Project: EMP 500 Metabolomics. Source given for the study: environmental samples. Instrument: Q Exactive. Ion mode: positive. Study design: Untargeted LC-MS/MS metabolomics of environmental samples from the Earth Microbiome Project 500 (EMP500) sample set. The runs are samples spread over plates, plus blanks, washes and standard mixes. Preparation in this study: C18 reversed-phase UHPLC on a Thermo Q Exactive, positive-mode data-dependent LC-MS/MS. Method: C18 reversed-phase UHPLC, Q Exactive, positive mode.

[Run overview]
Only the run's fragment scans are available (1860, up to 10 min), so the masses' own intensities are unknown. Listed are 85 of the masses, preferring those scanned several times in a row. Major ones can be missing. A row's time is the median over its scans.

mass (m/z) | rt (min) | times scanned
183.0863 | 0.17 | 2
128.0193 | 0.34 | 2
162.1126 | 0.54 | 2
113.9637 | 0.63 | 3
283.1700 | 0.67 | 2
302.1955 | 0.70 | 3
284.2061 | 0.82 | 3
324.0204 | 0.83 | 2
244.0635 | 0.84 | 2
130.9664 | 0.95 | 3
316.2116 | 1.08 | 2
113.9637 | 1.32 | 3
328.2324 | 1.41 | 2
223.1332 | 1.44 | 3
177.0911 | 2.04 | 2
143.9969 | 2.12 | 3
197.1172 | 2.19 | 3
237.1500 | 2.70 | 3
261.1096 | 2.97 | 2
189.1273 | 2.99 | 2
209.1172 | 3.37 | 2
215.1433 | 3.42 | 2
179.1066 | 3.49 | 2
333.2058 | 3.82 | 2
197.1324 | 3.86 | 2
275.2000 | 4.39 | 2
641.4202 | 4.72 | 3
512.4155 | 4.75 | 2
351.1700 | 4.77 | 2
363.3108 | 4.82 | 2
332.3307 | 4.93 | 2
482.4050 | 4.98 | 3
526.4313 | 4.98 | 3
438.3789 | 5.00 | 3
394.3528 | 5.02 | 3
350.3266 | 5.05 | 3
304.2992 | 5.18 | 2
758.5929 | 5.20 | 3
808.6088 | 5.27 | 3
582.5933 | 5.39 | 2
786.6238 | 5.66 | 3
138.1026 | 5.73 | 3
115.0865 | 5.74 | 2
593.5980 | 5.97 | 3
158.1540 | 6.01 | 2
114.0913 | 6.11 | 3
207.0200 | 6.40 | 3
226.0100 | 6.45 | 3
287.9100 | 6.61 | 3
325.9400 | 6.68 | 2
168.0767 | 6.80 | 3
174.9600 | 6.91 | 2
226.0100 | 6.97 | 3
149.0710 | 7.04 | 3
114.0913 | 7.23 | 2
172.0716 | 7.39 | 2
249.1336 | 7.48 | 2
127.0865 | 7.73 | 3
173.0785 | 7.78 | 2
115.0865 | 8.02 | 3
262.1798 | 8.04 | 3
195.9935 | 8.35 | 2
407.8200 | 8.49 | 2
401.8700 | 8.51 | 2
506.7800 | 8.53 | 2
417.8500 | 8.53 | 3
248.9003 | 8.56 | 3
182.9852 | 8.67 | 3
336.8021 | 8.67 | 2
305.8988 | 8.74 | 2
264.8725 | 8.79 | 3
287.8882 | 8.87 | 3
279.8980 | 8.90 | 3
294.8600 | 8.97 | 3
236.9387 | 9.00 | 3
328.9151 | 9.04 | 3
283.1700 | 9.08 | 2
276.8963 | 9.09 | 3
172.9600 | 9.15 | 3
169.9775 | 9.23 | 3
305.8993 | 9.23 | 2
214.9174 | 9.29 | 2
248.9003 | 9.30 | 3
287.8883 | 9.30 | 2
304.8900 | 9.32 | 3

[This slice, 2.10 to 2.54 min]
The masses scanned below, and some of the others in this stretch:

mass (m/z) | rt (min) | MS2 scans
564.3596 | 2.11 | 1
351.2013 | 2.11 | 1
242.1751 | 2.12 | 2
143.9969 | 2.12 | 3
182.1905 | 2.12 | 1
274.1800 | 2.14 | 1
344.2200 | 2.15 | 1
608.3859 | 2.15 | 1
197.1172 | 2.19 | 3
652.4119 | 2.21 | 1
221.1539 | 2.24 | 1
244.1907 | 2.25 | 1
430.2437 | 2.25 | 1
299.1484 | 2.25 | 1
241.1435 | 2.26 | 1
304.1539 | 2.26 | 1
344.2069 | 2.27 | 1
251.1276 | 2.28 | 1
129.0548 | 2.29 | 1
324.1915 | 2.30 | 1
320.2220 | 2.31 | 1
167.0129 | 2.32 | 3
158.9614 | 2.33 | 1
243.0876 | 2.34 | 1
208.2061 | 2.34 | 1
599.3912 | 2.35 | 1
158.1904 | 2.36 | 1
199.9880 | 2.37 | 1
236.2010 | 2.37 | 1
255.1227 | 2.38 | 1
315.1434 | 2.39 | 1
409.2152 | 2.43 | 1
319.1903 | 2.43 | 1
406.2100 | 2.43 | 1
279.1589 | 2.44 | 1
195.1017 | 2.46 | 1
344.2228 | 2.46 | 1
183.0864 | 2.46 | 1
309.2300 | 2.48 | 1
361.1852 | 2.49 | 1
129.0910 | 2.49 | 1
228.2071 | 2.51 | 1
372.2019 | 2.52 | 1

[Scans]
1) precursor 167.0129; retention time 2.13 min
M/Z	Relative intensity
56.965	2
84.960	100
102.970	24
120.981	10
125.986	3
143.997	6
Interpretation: Reads as inorganic or metal-containing ion. Estimated probability 0.80.

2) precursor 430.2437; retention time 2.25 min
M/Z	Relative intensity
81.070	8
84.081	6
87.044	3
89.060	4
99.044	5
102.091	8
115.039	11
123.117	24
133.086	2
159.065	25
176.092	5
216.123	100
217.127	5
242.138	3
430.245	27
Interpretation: Likely COC(=O)CCC(=O)OCCN1C(C)(C)CC(OC(=O)CCC(=O)OC)CC1(C)C (C21H35NO8, [M+H]+). Estimated probability 0.78.
Fragment ions:
  430.245 C21H36NO8+ (precursor)
  216.123 C10H18NO4+
  176.092 C7H14NO4+
  159.065 C7H11O4+
  123.117 C9H15+
  115.039 C5H7O3+
  102.091 C5H12NO+
  99.044 C5H7O2+
  89.060 C4H9O2+
  84.081 C5H10N+ tetrahydropyridinium (piperidine type)
  81.070 C6H9+
Structure candidates for C21H35NO8 [M+H]+, most likely first:
  0.78 COC(=O)CCC(=O)OCCN1C(C)(C)CC(OC(=O)CCC(=O)OC)CC1(C)C
  0.22 other

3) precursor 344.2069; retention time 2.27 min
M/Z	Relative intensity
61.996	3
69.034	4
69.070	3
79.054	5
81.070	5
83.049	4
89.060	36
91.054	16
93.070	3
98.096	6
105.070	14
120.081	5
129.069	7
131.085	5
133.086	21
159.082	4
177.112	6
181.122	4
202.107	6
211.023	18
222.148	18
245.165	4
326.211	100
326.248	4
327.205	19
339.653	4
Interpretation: Ion C17H30NO6+, likely [M+H]+ of C17H29NO6; structure open. A better scan would help confirm this. Estimated probability 0.71.
Fragment ions:
  327.205 C17H29NO5+•
  222.148 C13H20NO2+
  202.107 C9H16NO4+
  181.122 C11H17O2+
  177.112 C8H17O4+
  133.086 C6H13O3+
  131.085 C10H11+
  129.069 C10H9+
  120.081 C8H10N+
  105.070 C8H9+
  98.096 C6H12N+
  91.054 C7H7+
  89.060 C4H9O2+
  83.049 C5H7O+
  81.070 C6H9+
  79.054 C6H7+

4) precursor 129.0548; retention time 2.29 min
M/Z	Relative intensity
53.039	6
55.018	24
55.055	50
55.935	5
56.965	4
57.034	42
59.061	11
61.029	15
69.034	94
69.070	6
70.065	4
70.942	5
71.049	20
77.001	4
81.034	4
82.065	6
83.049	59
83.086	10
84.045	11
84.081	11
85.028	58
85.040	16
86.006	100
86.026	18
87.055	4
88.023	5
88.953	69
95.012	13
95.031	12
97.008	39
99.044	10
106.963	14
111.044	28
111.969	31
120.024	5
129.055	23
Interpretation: Losses from the precursor: H2O to 111.044, CH2O2 to 83.049, C2H4O2 to 69.034, C2H2O3 to 55.055. Low-mass fragments fit 111.044 C6H7O2+, 99.044 C5H7O2+, 85.040 C3H5N2O+, 85.028 C4H5O2+, 84.045 C4H6NO+, 83.049 C5H7O+, 71.049 C4H7O+, 69.070 C5H9+, 69.034 C4H5O+, 61.029 C2H5O2+, 59.061 C2H7N2+, 57.034 C3H5O+, 55.055 C4H7+, 55.018 C3H3O+, 53.039 C4H5+.

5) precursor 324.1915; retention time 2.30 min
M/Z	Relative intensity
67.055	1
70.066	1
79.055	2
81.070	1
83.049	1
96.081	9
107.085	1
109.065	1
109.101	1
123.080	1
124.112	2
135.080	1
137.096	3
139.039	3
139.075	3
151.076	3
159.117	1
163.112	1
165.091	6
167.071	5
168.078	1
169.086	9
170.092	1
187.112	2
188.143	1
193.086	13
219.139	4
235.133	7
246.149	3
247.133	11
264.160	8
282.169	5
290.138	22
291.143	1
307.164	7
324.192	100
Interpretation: Losses from the precursor: NH3 to 307.164. Formula candidates: C16H26N3O4+ 0.93. If right, neutral C16H25N3O4, [M+H]+. Under C16H26N3O4+: fragments: 307.164 C16H23N2O4+, 282.169 C15H24NO4+, 264.160 C15H22NO3+, 247.133 C15H19O3+, 246.149 C15H20NO2+, 235.133 C14H19O3+, 219.139 C14H19O2+, 193.086 C11H13O3+, 188.143 C13H18N+, 187.112 C13H15O+, 169.086 C9H13O3+, 167.071 C9H11O3+, 165.091 C10H13O2+, 159.117 C12H15+, 151.076 C9H11O2+, 139.075 C8H11O2+, 139.039 C7H7O3+, 137.096 C9H13O+, 135.080 C9H11O+, 124.112 C8H14N+, 123.080 C8H11O+, 109.101 C8H13+, 96.081 C6H10N+, 83.049 C5H7O+, 81.070 C6H9+, 79.055 C6H7+, 67.055 C5H7+.

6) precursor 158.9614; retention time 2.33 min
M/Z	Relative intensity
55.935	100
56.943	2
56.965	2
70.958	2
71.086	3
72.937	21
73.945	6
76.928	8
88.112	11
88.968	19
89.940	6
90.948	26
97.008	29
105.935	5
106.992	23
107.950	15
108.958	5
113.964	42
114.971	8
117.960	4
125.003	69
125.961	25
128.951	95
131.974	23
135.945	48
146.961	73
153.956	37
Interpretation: Reads as salt cluster ion. Estimated probability 0.80.

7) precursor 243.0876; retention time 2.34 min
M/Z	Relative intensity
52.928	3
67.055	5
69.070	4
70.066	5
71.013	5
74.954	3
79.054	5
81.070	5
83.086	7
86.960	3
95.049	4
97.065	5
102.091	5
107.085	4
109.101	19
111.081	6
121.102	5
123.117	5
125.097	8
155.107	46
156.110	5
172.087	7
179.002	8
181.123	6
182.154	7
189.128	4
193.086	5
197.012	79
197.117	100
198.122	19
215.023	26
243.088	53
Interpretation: The ion is C12H11N4O2+. A better scan would help confirm this. Much of the strong signal is not assigned to this ion.

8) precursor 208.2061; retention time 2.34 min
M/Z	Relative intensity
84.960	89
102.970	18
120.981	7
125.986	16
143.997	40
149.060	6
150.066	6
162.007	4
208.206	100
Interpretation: Ion formula probably C14H26N+. Another ion of the same compound would help confirm this. Much of the strong signal is not assigned to this ion.

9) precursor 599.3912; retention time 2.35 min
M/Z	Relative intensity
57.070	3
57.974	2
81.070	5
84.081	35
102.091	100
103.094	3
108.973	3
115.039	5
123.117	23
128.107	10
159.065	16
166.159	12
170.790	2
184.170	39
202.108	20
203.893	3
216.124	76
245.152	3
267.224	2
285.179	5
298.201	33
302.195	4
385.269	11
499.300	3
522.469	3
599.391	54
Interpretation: Low-mass fragments fit 166.159 C11H20N+, 123.117 C9H15+, 115.039 C5H7O3+, 84.081 C5H10N+, 81.070 C6H9+. Commonly read as 84.081 (lysine or pipecolate immonium), though other structures fit. Formula candidates: C31H55N2O9+ 0.26.

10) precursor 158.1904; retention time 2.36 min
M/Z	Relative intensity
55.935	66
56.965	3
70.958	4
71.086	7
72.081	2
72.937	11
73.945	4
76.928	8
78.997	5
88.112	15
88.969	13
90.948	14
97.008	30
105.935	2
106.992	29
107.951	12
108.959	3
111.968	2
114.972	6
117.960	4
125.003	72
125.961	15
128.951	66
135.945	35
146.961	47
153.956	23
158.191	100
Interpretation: The ion is C10H24N+. A better scan would help confirm this. Much of the strong signal is not assigned to this ion.

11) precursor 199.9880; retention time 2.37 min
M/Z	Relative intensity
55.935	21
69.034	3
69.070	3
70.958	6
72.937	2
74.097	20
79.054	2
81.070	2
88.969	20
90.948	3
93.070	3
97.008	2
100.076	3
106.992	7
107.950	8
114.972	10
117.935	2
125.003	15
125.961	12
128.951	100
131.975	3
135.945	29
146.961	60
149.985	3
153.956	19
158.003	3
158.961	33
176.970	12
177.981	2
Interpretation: Reads as inorganic or metal-containing ion. Estimated probability 0.80.

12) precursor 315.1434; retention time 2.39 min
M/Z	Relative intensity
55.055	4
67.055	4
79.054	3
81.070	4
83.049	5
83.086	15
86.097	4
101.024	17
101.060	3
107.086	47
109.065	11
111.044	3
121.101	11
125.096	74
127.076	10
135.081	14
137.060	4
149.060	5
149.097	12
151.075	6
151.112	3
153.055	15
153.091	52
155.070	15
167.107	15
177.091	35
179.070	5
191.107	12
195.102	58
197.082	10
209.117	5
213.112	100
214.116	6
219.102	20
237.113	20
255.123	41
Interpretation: Ion formula probably C15H23O7+. Estimated probability 0.83.
Fragment ions:
  255.123 C13H19O5+ (loss of C2H4O2)
  237.113 C13H17O4+ (loss of C2H6O3)
  219.102 C13H15O3+
  213.112 C11H17O4+
  209.117 C12H17O3+
  197.082 C10H13O4+
  195.102 C11H15O3+
  191.107 C12H15O2+
  179.070 C10H11O3+
  177.091 C11H13O2+
  167.107 C10H15O2+
  155.070 C8H11O3+
  153.091 C9H13O2+
  153.055 C8H9O3+
  151.075 C9H11O2+
  149.097 C10H13O+
  149.060 C9H9O2+
  137.060 C8H9O2+
  135.081 C9H11O+
  127.076 C7H11O2+
  125.096 C8H13O+
  121.101 C9H13+
  109.065 C7H9O+
  107.086 C8H11+
  101.024 C4H5O3+
  83.086 C6H11+
  83.049 C5H7O+
  67.055 C5H7+

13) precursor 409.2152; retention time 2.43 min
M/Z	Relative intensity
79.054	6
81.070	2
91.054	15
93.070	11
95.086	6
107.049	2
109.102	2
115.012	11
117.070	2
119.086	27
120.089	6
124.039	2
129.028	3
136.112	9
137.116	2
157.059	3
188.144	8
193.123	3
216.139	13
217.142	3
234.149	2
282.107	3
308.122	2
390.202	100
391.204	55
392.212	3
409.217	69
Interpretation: Losses from the precursor: H2O to 391.204. Low-mass fragments fit 136.112 C9H14N+, 119.086 C9H11+, 95.086 C7H11+, 93.070 C7H9+, 91.054 C7H7+, 79.054 C6H7+. Commonly read as 91.054 (benzyl or tropylium), though other structures fit.

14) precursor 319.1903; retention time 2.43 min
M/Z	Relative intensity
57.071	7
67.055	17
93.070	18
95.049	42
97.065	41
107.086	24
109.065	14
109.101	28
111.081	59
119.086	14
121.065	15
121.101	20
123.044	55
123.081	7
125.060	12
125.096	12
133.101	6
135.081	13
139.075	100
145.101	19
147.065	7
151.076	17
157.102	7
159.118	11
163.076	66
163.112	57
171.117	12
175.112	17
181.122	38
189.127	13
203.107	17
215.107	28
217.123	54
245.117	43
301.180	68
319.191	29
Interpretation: The ion is C19H27O4+. Estimated probability 1.00.
Fragment ions:
  319.191 C19H27O4+ (precursor)
  301.180 C19H25O3+ (loss of H2O)
  245.117 C15H17O3+ (loss of C4H10O)
  217.123 C14H17O2+
  215.107 C14H15O2+
  203.107 C13H15O2+
  189.127 C13H17O+
  181.122 C11H17O2+
  175.112 C12H15O+
  171.117 C13H15+
  163.112 C11H15O+
  163.076 C10H11O2+
  159.118 C12H15+
  157.102 C12H13+
  151.076 C9H11O2+
  147.065 C6H11O4+
  145.101 C11H13+
  139.075 C8H11O2+
  135.081 C9H11O+
  133.101 C10H13+
  125.096 C8H13O+
  125.060 C7H9O2+
  123.081 C8H11O+
  123.044 C7H7O2+
  121.101 C9H13+
  121.065 C8H9O+
  119.086 C9H11+
  111.081 C7H11O+
  109.101 C8H13+
  109.065 C7H9O+
  107.086 C8H11+
  97.065 C6H9O+
  95.049 C6H7O+
  93.070 C7H9+
  67.055 C5H7+
  57.071 C4H9+

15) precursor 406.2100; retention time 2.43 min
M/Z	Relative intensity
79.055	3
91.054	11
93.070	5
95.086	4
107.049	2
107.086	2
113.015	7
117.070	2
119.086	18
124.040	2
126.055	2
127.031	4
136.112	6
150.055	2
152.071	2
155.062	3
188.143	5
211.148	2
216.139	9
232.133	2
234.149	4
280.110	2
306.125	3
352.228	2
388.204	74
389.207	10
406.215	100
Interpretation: Low-mass fragments fit 136.112 C9H14N+, 119.086 C9H11+, 95.086 C7H11+, 93.070 C7H9+, 91.054 C7H7+.

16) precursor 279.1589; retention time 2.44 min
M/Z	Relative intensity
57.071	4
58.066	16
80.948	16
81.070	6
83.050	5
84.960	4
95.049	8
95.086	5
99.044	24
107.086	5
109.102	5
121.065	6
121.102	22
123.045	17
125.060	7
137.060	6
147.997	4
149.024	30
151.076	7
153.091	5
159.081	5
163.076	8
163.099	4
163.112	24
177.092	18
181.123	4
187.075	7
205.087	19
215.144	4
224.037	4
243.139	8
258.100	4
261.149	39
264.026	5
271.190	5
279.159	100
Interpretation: Ion C16H23O4+, likely [M+H]+ of C16H22O4; structure open. Estimated probability 0.91.
Fragment ions:
  279.159 C16H23O4+ (precursor)
  261.149 C16H21O3+ (loss of H2O)
  243.139 C16H19O2+ (loss of 2 H2O)
  215.144 C15H19O+ (loss of CH2O2 + H2O)
  205.087 C12H13O3+ (loss of C4H10O)
  181.123 C11H17O2+ (loss of C5H6O2)
  177.092 C11H13O2+
  163.112 C11H15O+
  163.076 C10H11O2+
  159.081 C11H11O+
  153.091 C9H13O2+
  151.076 C9H11O2+
  149.024 C8H5O3+
  137.060 C8H9O2+
  125.060 C7H9O2+
  123.045 C7H7O2+
  121.102 C9H13+
  121.065 C8H9O+
  109.102 C8H13+
  107.086 C8H11+
  99.044 C5H7O2+
  95.086 C7H11+
  95.049 C6H7O+
  83.050 C5H7O+
  81.070 C6H9+
  57.071 C4H9+

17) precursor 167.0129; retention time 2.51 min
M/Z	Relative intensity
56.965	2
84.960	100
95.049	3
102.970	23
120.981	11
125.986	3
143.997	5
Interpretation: Reads as inorganic or metal-containing ion. Estimated probability 0.80.

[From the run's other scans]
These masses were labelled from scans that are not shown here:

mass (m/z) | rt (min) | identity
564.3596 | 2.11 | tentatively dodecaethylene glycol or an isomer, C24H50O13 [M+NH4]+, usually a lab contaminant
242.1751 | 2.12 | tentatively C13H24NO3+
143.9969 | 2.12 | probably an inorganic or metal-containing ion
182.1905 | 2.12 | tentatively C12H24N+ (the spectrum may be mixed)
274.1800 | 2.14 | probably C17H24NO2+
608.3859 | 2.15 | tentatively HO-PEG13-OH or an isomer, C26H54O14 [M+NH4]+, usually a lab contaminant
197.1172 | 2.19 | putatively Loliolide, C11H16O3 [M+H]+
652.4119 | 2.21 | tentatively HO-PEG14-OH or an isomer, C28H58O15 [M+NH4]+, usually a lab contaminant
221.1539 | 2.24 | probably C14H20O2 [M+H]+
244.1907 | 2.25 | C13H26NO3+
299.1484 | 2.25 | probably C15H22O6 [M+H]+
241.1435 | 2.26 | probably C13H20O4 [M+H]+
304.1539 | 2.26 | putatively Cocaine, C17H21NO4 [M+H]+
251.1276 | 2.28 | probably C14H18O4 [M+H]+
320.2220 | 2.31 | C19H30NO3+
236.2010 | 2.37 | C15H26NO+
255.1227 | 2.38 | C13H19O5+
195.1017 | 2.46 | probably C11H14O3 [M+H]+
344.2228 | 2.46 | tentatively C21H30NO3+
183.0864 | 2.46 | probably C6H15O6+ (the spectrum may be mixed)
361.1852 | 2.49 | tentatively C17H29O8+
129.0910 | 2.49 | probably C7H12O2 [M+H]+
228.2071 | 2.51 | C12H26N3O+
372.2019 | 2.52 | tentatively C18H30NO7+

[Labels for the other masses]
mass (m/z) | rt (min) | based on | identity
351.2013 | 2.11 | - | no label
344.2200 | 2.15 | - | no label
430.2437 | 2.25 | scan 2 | likely COC(=O)CCC(=O)OCCN1C(C)(C)CC(OC(=O)CCC(=O)OC)CC1(C)C, C21H35NO8 [M+H]+, usually a lab contaminant
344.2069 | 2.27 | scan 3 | probably C17H29NO6 [M+H]+
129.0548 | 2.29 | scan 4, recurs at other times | no label (perhaps background, or a peak's tail)
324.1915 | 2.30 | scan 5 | no label
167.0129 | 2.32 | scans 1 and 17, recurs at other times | probably an inorganic or metal-containing ion (perhaps background, or a peak's tail)
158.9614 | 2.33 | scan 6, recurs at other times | probably a salt cluster ion (perhaps background, or a peak's tail)
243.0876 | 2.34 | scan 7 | probably C12H11N4O2+ (the spectrum may be mixed)
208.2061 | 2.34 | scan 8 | tentatively C14H26N+ (the spectrum may be mixed)
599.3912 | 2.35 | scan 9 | no label
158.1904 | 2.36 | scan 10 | probably C10H24N+ (the spectrum may be mixed)
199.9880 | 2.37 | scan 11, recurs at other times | probably an inorganic or metal-containing ion (perhaps background, or a peak's tail)
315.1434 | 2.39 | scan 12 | tentatively C15H23O7+
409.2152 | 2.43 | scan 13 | no label
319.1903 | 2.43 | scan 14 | C19H27O4+
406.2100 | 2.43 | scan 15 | no label
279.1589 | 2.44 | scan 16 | probably C16H22O4 [M+H]+
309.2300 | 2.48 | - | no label